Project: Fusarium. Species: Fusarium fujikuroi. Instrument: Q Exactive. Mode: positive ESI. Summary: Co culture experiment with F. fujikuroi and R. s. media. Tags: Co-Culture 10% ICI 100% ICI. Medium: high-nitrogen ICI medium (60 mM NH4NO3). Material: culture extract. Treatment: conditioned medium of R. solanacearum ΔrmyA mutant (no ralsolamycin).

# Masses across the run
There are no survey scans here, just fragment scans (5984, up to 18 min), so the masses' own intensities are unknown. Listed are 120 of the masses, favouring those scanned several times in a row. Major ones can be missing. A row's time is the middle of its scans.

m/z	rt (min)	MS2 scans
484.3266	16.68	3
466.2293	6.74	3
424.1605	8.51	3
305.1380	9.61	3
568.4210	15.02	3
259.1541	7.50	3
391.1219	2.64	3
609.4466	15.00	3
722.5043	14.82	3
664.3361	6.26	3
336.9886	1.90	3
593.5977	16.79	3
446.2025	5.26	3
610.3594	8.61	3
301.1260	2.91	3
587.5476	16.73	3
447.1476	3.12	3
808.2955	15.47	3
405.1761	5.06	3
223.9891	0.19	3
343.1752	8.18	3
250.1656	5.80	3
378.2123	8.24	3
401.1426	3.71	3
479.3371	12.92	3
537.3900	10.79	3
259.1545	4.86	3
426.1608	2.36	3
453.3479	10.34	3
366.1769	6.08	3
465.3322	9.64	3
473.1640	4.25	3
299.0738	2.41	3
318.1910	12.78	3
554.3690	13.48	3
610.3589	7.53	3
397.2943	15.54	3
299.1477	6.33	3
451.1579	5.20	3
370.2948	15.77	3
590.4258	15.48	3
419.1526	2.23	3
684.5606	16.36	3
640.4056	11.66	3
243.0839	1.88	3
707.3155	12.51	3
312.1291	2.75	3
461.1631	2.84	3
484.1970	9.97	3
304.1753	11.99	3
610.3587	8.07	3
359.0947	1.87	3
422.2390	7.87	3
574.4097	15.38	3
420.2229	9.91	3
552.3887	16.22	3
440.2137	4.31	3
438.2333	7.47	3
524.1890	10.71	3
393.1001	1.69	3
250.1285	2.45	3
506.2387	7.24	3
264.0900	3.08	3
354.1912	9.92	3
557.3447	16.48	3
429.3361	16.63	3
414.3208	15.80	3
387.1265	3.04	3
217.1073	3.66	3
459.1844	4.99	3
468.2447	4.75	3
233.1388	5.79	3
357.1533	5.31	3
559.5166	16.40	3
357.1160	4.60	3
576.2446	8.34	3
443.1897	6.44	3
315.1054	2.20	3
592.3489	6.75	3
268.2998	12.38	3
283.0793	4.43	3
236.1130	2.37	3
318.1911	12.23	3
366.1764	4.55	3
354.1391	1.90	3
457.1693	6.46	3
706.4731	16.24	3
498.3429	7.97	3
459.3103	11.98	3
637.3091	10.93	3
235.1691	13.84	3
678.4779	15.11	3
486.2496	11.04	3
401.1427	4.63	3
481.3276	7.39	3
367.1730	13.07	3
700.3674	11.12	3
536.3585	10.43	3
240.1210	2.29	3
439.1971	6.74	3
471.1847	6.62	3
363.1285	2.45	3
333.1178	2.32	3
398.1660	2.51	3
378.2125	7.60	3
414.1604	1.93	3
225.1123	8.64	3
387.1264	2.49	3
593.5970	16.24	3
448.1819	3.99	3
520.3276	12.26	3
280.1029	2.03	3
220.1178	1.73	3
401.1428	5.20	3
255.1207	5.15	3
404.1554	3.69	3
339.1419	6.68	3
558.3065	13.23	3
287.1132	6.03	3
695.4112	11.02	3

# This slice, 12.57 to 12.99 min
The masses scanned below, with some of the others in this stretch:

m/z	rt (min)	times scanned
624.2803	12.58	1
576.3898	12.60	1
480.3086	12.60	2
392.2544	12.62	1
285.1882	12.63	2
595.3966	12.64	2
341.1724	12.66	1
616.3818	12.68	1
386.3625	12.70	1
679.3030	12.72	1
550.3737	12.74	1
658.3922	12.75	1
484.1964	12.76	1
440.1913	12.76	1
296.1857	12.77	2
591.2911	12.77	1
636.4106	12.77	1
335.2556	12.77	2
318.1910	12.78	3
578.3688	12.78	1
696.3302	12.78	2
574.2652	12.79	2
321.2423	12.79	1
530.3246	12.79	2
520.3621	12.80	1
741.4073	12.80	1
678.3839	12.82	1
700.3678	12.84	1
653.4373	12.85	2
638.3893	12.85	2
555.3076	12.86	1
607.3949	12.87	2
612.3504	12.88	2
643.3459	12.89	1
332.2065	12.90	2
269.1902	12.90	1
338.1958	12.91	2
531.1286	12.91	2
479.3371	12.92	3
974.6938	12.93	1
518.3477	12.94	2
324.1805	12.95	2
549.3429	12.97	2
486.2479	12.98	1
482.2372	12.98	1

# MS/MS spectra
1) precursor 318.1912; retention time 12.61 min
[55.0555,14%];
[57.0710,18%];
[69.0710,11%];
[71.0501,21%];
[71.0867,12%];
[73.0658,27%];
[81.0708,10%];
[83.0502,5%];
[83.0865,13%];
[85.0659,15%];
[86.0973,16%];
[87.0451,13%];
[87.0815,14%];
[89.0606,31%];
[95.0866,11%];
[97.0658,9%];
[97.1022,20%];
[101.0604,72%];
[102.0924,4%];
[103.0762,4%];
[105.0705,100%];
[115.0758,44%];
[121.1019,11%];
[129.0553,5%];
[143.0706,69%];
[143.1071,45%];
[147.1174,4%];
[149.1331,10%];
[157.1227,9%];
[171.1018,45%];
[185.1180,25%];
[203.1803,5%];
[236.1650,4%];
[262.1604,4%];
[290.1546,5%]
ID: Ion C15H28NO6+, likely [M+NH4]+ of C15H24O6; structure open.
Annotated peaks: 55.0555: C4H7+ | 57.0710: C4H9+ | 69.0710: C5H9+ | 71.0501: C4H7O+ | 71.0867: C5H11+ | 73.0658: C4H9O+ | 81.0708: C6H9+ | 83.0502: C5H7O+ | 83.0865: C6H11+ | 85.0659: C5H9O+ | 87.0451: C4H7O2+ | 87.0815: C5H11O+ | 89.0606: C4H9O2+ | 95.0866: C7H11+ | 97.0658: C6H9O+ | 97.1022: C7H13+ | 101.0604: C5H9O2+ | 103.0762: C5H11O2+ | 105.0705: C8H9+ | 115.0758: C6H11O2+ | 121.1019: C9H13+ | 129.0553: C6H9O3+ | 143.1071: C8H15O2+ | 147.1174: C11H15+ | 149.1331: C11H17+ | 157.1227: C9H17O2+ | 171.1018: C9H15O3+ | 185.1180: C10H17O3+ | 236.1650: C14H22NO2+

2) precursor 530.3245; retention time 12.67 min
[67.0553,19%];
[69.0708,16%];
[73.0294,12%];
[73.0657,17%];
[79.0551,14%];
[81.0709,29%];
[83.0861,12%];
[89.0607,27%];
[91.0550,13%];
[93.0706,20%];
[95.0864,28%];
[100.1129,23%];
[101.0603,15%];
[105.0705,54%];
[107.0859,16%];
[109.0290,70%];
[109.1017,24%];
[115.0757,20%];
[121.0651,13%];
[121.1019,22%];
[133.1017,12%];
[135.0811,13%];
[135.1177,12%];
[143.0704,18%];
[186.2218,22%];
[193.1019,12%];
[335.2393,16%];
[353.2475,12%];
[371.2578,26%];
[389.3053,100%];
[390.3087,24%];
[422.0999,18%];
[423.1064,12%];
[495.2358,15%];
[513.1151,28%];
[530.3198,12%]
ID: Lipid: LPE 22:4 (C27H48NO7P, [M+H]+).
Annotated peaks: 67.0553: C5H7+ | 69.0708: C5H9+ | 73.0294: C3H5O2+ | 73.0657: C4H9O+ | 79.0551: C6H7+ | 81.0709: C6H9+ | 83.0861: C6H11+ | 91.0550: C7H7+ | 93.0706: C7H9+ | 95.0864: C7H11+ | 100.1129: C6H14N+ | 101.0603: C5H9O2+ | 105.0705: C8H9+ | 107.0859: C8H11+ | 109.0290: C6H5O2+ | 109.1017: C8H13+ | 115.0757: C6H11O2+ | 121.0651: C8H9O+ | 121.1019: C9H13+ | 133.1017: C10H13+ | 135.0811: C9H11O+ | 135.1177: C10H15+ | 186.2218: C12H28N+ | 193.1019: C15H13+ | 335.2393: C24H31O+ | 389.3053: C25H41O3+

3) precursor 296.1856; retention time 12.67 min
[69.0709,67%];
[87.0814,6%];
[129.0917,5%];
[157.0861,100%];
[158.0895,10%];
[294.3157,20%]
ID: Ion C16H26NO4+, likely [M+NH4]+ of C16H22O4; structure open.
Annotated peaks: 69.0709: C5H9+ | 87.0814: C5H11O+ | 129.0917: C7H13O2+ | 157.0861: C8H13O3+

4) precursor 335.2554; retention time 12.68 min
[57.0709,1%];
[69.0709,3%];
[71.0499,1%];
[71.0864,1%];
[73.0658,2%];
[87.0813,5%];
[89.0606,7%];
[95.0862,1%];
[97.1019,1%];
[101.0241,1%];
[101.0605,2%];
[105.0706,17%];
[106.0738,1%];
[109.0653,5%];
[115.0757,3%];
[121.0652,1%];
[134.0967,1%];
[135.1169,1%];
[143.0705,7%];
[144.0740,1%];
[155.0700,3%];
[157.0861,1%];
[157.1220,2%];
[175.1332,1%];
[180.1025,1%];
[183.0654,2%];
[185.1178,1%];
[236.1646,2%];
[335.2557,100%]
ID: Small ions: 134.0967 C9H12N+, 105.0706 C8H9+, 101.0605 C5H9O2+, 97.1019 C7H13+, 95.0862 C7H11+, 89.0606 C4H9O2+, 87.0813 C5H11O+, 73.0658 C4H9O+, 71.0499 C4H7O+, 69.0709 C5H9+. Often a marker: 89.0606 (polyethylene glycol unit); isomers are possible. Ranked ion formulas (unconfirmed): C19H36NaO3+ 0.09. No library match.

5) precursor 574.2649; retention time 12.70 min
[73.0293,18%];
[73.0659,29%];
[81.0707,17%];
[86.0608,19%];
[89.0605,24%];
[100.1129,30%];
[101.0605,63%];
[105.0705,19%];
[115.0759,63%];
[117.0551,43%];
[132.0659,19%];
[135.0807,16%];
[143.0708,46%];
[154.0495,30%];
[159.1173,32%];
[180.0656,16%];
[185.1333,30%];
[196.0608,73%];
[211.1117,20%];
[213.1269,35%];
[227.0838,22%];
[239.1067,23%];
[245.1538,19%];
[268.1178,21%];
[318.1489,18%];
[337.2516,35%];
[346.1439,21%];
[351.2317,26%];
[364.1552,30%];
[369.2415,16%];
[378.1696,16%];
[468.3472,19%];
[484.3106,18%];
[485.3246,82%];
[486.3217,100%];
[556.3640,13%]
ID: Ion C30H40NO10+, likely [M+H]+ of C30H39NO10; structure open. A better scan would help confirm this.
Annotated peaks: 73.0293: C3H5O2+ | 73.0659: C4H9O+ | 81.0707: C6H9+ | 86.0608: C4H8NO+ | 89.0605: C4H9O2+ | 100.1129: C6H14N+ | 101.0605: C5H9O2+ | 105.0705: C8H9+ | 115.0759: C6H11O2+ | 117.0551: C5H9O3+ | 132.0659: C5H10NO3+ | 135.0807: C9H11O+ | 154.0495: C7H8NO3+ | 159.1173: C12H15+ | 180.0656: C9H10NO3+ | 185.1333: C14H17+ | 196.0608: C9H10NO4+ | 211.1117: C15H15O+ | 213.1269: C15H17O+ | 239.1067: C16H15O2+ | 245.1538: C16H21O2+ | 268.1178: C13H18NO5+ | 318.1489: C21H20NO2+ | 346.1439: C19H22O6+• | 351.2317: C24H31O2+ | 364.1552: C22H22NO4+ | 378.1696: C23H24NO4+

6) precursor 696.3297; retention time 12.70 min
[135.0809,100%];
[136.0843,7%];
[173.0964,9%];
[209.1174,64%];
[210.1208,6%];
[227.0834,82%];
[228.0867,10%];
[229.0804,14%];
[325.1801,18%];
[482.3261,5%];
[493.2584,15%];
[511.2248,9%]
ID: Ion C39H51ClNO8+, likely [M+NH4]+ of C39H47ClO8; structure open. Class: Benzene and substituted derivatives.
Structure candidates for C39H47ClO8 [M+NH4]+, most likely first: CC(C)(c1ccc(OCC(O)CO)cc1)c1ccc(OCC(O)COc2ccc(C(C)(C)c3ccc(OCC(O)CCl)cc3)cc2)cc1 (in silico), p=0.21 | something else, p=0.79
Annotated peaks: 135.0809: C9H11O+ | 173.0964: C12H13O+ | 209.1174: C12H17O3+ | 227.0834: C12H16ClO2+ | 511.2248: C30H36ClO5+

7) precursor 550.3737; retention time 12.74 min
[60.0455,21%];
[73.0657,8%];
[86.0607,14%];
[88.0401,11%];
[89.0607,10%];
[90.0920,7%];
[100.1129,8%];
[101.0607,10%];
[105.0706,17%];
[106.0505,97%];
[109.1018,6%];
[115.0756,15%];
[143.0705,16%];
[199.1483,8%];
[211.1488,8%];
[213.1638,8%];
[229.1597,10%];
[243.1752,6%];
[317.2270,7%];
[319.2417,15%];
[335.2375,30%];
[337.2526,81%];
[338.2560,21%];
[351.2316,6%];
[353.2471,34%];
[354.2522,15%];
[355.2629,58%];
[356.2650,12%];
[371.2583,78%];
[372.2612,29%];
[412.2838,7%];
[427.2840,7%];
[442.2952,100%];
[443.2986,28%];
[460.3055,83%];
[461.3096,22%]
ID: Ion formula probably C31H52NO7+.
Annotated peaks: 60.0455: C2H6NO+ | 73.0657: C4H9O+ | 86.0607: C4H8NO+ | 88.0401: C3H6NO2+ | 90.0920: C4H12NO+ | 100.1129: C6H14N+ | 101.0607: C5H9O2+ | 105.0706: C8H9+ | 106.0505: C3H8NO3+ | 109.1018: C8H13+ | 115.0756: C6H11O2+ | 199.1483: C15H19+ | 211.1488: C16H19+ | 213.1638: C16H21+ | 229.1597: C16H21O+ | 243.1752: C17H23O+ | 355.2629: C24H35O2+ | 371.2583: C24H35O3+ | 442.2952: C24H42O7+• | 460.3055: C27H42NO5+ (loss of C4H10O2)

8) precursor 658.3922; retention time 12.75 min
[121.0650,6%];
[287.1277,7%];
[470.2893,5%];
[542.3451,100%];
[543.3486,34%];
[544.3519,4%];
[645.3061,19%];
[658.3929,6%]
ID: Ion formula probably C35H57NNaO9+. Another ion of the same compound would help confirm this.
Annotated peaks: 121.0650: C8H9O+ | 658.3929: C35H57NNaO9+ precursor

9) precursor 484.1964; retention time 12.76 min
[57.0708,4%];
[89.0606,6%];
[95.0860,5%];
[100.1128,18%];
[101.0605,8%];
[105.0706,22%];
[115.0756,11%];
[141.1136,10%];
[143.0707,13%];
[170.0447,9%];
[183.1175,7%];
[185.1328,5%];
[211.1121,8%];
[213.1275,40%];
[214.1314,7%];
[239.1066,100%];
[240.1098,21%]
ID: Ion formula probably C26H30NO8+.
Annotated peaks: 57.0708: C4H9+ | 89.0606: C4H9O2+ | 95.0860: C7H11+ | 100.1128: C6H14N+ | 101.0605: C5H9O2+ | 105.0706: C8H9+ | 115.0756: C6H11O2+ | 170.0447: C7H8NO4+ | 183.1175: C14H15+ | 185.1328: C14H17+ | 211.1121: C15H15O+ | 213.1275: C15H17O+ | 239.1066: C16H15O2+

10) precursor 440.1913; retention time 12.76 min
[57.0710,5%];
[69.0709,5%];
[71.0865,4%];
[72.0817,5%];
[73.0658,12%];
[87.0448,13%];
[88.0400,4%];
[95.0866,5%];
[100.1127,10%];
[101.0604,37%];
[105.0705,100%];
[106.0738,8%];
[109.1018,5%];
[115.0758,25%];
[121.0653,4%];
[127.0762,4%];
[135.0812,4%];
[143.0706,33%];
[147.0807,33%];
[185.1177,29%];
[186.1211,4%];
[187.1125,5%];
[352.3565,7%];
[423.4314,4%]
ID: Ranked ion formulas (unconfirmed): C21H30NO9+ 0.56. If C21H30NO9+: assigned ions: 187.1125 C13H15O+, 185.1177 C10H17O3+, 147.0807 C10H11O+, 135.0812 C9H11O+, 127.0762 C7H11O2+, 121.0653 C8H9O+, 115.0758 C6H11O2+, 109.1018 C8H13+, 105.0705 C8H9+, 101.0604 C5H9O2+, 95.0866 C7H11+, 87.0448 C4H7O2+, 73.0658 C4H9O+, 71.0865 C5H11+, 69.0709 C5H9+, 57.0710 C4H9+. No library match.

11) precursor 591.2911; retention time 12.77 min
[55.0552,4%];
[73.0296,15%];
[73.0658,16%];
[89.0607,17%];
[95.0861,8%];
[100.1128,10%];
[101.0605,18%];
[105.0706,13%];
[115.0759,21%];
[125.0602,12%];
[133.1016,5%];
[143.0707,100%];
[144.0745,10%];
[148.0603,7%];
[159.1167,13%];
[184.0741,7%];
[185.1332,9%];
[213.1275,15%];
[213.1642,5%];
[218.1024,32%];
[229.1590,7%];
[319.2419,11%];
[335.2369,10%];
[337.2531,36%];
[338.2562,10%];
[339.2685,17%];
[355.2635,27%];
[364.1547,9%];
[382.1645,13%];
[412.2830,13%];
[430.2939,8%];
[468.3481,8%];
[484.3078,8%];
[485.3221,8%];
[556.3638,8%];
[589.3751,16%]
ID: Small ions: 159.1167 C12H15+, 105.0706 C8H9+, 101.0605 C5H9O2+, 100.1128 C6H14N+, 95.0861 C7H11+, 89.0607 C4H9O2+, 73.0658 C4H9O+, 73.0296 C3H5O2+. Often a marker: 89.0607 (polyethylene glycol unit); isomers are possible. Formula: undetermined. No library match.

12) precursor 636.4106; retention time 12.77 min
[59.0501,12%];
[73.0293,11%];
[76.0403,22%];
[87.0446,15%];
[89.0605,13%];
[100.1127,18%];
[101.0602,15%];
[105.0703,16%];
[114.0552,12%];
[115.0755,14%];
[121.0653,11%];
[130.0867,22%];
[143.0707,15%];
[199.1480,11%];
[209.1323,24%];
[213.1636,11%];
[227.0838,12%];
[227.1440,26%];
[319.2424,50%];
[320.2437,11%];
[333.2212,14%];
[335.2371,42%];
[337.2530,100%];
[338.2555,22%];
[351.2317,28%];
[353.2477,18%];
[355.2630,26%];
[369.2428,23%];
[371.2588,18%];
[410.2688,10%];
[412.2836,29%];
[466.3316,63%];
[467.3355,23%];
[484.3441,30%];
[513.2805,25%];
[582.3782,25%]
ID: Ion formula probably C35H58NO9+.
Annotated peaks: 59.0501: C3H7O+ | 73.0293: C3H5O2+ | 76.0403: C2H6NO2+ | 87.0446: C4H7O2+ | 100.1127: C6H14N+ | 101.0602: C5H9O2+ | 105.0703: C8H9+ | 114.0552: C5H8NO2+ | 115.0755: C6H11O2+ | 121.0653: C8H9O+ | 130.0867: C6H12NO2+ | 199.1480: C15H19+ | 209.1323: C16H17+ | 213.1636: C16H21+ | 227.1440: C16H19O+ | 319.2424: C24H31+ | 333.2212: C24H29O+ | 335.2371: C24H31O+ | 337.2530: C24H33O+ | 353.2477: C24H33O2+ | 355.2630: C24H35O2+ | 369.2428: C24H33O3+ | 371.2588: C24H35O3+ | 410.2688: C23H38O6+• | 466.3316: C27H46O6+• | 484.3441: C30H46NO4+

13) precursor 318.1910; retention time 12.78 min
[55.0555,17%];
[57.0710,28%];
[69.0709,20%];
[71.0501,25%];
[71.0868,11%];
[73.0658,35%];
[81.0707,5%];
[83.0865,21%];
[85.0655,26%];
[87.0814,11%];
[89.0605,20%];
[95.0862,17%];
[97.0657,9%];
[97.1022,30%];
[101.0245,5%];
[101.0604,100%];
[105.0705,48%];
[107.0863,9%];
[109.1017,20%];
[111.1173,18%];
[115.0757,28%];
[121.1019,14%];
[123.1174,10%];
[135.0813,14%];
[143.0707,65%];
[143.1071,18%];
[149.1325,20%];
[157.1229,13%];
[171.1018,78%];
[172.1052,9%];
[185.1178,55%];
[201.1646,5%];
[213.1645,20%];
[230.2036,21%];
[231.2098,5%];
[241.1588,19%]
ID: Ion C15H28NO6+, likely [M+NH4]+ of C15H24O6; structure open.
Annotated peaks: 57.0710: C4H9+ | 69.0709: C5H9+ | 71.0501: C4H7O+ | 71.0868: C5H11+ | 73.0658: C4H9O+ | 81.0707: C6H9+ | 83.0865: C6H11+ | 85.0655: C5H9O+ | 87.0814: C5H11O+ | 89.0605: C4H9O2+ | 95.0862: C7H11+ | 97.0657: C6H9O+ | 97.1022: C7H13+ | 101.0245: C4H5O3+ | 101.0604: C5H9O2+ | 105.0705: C8H9+ | 107.0863: C8H11+ | 109.1017: C8H13+ | 111.1173: C8H15+ | 115.0757: C6H11O2+ | 121.1019: C9H13+ | 123.1174: C9H15+ | 135.0813: C9H11O+ | 143.1071: C8H15O2+ | 149.1325: C11H17+ | 157.1229: C9H17O2+ | 171.1018: C9H15O3+ | 185.1178: C10H17O3+

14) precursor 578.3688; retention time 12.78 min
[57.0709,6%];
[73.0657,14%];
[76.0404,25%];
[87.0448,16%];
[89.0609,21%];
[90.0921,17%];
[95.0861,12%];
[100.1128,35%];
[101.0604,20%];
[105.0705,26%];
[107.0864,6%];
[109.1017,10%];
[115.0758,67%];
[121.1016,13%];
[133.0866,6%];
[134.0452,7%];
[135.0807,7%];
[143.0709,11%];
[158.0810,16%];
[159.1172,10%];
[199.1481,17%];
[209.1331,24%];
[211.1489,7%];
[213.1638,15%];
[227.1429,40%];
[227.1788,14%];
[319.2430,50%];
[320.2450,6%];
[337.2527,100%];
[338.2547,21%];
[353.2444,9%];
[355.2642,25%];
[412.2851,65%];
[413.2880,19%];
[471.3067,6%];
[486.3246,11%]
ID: Ion formula probably C32H52NO8+.
Annotated peaks: 57.0709: C4H9+ | 73.0657: C4H9O+ | 76.0404: C2H6NO2+ | 87.0448: C4H7O2+ | 90.0921: C4H12NO+ | 95.0861: C7H11+ | 100.1128: C6H14N+ | 101.0604: C5H9O2+ | 105.0705: C8H9+ | 107.0864: C8H11+ | 109.1017: C8H13+ | 115.0758: C6H11O2+ | 121.1016: C9H13+ | 134.0452: C4H8NO4+ | 135.0807: C9H11O+ | 158.0810: C7H12NO3+ | 159.1172: C12H15+ | 199.1481: C15H19+ | 209.1331: C16H17+ | 211.1489: C16H19+ | 213.1638: C16H21+ | 227.1429: C16H19O+ | 337.2527: C24H33O+ | 355.2642: C24H35O2+ | 412.2851: C26H38NO3+ | 486.3246: C29H44NO5+ (loss of C3H8O3)

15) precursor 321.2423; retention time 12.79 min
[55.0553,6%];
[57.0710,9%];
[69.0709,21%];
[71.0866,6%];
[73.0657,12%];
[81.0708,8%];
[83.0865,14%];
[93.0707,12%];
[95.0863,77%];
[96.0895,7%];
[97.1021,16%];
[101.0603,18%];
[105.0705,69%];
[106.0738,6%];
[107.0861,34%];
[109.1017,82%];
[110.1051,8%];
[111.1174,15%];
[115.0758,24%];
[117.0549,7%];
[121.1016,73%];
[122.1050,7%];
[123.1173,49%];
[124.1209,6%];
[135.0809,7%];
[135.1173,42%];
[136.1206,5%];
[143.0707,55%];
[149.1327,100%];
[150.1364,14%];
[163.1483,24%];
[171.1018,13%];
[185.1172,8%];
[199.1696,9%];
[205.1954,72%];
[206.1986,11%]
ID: Ion C20H33O3+, likely [M+H]+ of C20H32O3; structure open.
Annotated peaks: 55.0553: C4H7+ | 57.0710: C4H9+ | 69.0709: C5H9+ | 71.0866: C5H11+ | 73.0657: C4H9O+ | 81.0708: C6H9+ | 83.0865: C6H11+ | 93.0707: C7H9+ | 95.0863: C7H11+ | 97.1021: C7H13+ | 101.0603: C5H9O2+ | 105.0705: C8H9+ | 107.0861: C8H11+ | 109.1017: C8H13+ | 111.1174: C8H15+ | 115.0758: C6H11O2+ | 117.0549: C5H9O3+ | 121.1016: C9H13+ | 123.1173: C9H15+ | 135.0809: C9H11O+ | 135.1173: C10H15+ | 149.1327: C11H17+ | 163.1483: C12H19+ | 171.1018: C9H15O3+ | 185.1172: C10H17O3+ | 199.1696: C12H23O2+ | 205.1954: C15H25+

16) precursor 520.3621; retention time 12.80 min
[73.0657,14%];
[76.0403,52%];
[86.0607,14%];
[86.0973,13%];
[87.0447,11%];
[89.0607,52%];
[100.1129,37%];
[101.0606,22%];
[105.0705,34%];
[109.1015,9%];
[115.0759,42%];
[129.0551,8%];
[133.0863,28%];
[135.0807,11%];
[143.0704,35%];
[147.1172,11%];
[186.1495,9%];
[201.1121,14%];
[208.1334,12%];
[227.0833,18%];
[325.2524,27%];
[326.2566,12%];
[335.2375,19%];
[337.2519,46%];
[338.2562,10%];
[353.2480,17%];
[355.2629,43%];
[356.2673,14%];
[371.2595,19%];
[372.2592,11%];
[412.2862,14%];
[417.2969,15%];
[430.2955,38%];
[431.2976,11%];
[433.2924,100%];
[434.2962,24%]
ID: Ion formula probably C30H50NO6+. Another ion of the same compound would help confirm this.
Annotated peaks: 73.0657: C4H9O+ | 76.0403: C2H6NO2+ | 86.0607: C4H8NO+ | 86.0973: C5H12N+ | 87.0447: C4H7O2+ | 100.1129: C6H14N+ | 101.0606: C5H9O2+ | 105.0705: C8H9+ | 109.1015: C8H13+ | 115.0759: C6H11O2+ | 129.0551: C6H9O3+ | 135.0807: C9H11O+ | 147.1172: C11H15+ | 186.1495: C10H20NO2+ | 201.1121: C10H17O4+ | 208.1334: C12H18NO2+ | 325.2524: C23H33O+ | 355.2629: C24H35O2+ | 371.2595: C24H35O3+ | 412.2862: C23H40O6+• | 430.2955: C26H40NO4+ (loss of C4H10O2)

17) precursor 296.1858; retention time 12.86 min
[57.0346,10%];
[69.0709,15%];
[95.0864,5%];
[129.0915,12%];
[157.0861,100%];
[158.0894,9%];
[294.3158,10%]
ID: Ion C16H26NO4+, likely [M+NH4]+ of C16H22O4; structure open.
Annotated peaks: 57.0346: C3H5O+ | 69.0709: C5H9+ | 95.0864: C7H11+ | 129.0915: C7H13O2+ | 157.0861: C8H13O3+

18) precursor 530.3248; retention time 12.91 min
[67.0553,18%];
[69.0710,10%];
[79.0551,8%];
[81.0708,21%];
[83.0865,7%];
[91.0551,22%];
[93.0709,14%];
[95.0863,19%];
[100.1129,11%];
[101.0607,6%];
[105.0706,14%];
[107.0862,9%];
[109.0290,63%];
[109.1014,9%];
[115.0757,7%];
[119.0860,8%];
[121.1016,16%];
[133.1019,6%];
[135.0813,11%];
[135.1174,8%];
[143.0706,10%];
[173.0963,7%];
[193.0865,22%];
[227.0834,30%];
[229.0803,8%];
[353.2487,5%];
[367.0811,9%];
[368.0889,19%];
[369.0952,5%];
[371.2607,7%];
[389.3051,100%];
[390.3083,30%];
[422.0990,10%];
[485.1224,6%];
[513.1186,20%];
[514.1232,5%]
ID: LPE 22:4, C27H48NO7P, [M+H]+; lysophosphatidylethanolamine by its class-specific fragments.
Annotated peaks: 67.0553: C5H7+ | 69.0710: C5H9+ | 79.0551: C6H7+ | 81.0708: C6H9+ | 83.0865: C6H11+ | 91.0551: C7H7+ | 93.0709: C7H9+ | 95.0863: C7H11+ | 100.1129: C6H14N+ | 101.0607: C5H9O2+ | 105.0706: C8H9+ | 107.0862: C8H11+ | 109.0290: C6H5O2+ | 109.1014: C8H13+ | 115.0757: C6H11O2+ | 119.0860: C9H11+ | 121.1016: C9H13+ | 133.1019: C10H13+ | 135.0813: C9H11O+ | 135.1174: C10H15+ | 173.0963: C12H13O+ | 193.0865: C11H13O3+ | 227.0834: C11H16O3P+ | 371.2607: C24H35O3+ | 389.3051: C25H41O3+

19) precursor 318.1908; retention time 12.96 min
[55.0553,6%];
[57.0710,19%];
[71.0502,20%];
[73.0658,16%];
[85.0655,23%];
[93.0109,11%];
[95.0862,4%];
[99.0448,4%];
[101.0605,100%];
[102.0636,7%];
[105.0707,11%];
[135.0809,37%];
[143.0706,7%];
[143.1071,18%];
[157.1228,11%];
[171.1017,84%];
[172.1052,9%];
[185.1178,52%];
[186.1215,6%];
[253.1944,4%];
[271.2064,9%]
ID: Ion C15H28NO6+, likely [M+NH4]+ of C15H24O6; structure open.
Annotated peaks: 55.0553: C4H7+ | 57.0710: C4H9+ | 71.0502: C4H7O+ | 73.0658: C4H9O+ | 85.0655: C5H9O+ | 95.0862: C7H11+ | 99.0448: C5H7O2+ | 101.0605: C5H9O2+ | 105.0707: C8H9+ | 135.0809: C9H11O+ | 143.1071: C8H15O2+ | 157.1228: C9H17O2+ | 171.1017: C9H15O3+ | 185.1178: C10H17O3+

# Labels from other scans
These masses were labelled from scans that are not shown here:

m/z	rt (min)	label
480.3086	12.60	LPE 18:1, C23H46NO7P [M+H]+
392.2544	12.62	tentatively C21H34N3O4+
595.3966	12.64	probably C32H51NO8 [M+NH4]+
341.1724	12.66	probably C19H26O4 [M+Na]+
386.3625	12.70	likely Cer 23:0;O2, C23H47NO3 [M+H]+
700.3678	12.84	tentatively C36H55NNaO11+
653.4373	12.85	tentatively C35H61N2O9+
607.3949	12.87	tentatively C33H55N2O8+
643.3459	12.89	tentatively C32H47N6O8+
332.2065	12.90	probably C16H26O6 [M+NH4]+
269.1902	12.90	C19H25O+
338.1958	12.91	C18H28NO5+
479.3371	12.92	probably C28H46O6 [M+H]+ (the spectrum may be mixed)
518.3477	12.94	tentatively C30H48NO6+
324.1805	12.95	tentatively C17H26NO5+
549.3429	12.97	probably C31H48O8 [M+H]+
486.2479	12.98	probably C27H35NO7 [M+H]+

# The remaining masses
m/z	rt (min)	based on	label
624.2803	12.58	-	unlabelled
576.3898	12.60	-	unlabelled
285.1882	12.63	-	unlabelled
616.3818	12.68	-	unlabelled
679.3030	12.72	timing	probably [M+H]+ of the molecule that gives 696.3302 (C39H47ClO8)
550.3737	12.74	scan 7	tentatively C31H52NO7+
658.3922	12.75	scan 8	tentatively C35H57NNaO9+
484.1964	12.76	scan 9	tentatively C26H30NO8+
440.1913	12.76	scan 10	unlabelled
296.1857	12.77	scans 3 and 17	probably C16H22O4 [M+NH4]+
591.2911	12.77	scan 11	unlabelled
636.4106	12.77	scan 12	tentatively C35H58NO9+
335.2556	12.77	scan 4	unlabelled
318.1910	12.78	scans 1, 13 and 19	probably C15H24O6 [M+NH4]+
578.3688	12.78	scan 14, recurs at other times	tentatively C32H52NO8+ (perhaps background, or a peak's tail)
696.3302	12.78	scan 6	probably C39H47ClO8 [M+NH4]+
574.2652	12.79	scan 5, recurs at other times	probably C30H39NO10 [M+H]+ (perhaps background, or a peak's tail)
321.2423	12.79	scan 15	probably C20H32O3 [M+H]+
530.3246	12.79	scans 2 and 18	LPE 22:4, C27H48NO7P [M+H]+
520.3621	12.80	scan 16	tentatively C30H50NO6+
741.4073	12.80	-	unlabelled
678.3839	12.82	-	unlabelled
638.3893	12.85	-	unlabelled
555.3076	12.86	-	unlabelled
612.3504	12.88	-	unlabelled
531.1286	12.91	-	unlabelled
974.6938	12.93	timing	probably [2M+NH4]+ of the molecule that gives 479.3371 (C28H46O6)
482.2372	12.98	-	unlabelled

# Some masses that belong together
- At 12.78 min, 2 masses probably come from one molecule, C39H47ClO8: 696.3302 [M+NH4]+ and 679.3030 [M+H]+.
- At 12.92 min, 2 masses probably come from one molecule, C28H46O6: 479.3371 [M+H]+ and 974.6938 [2M+NH4]+.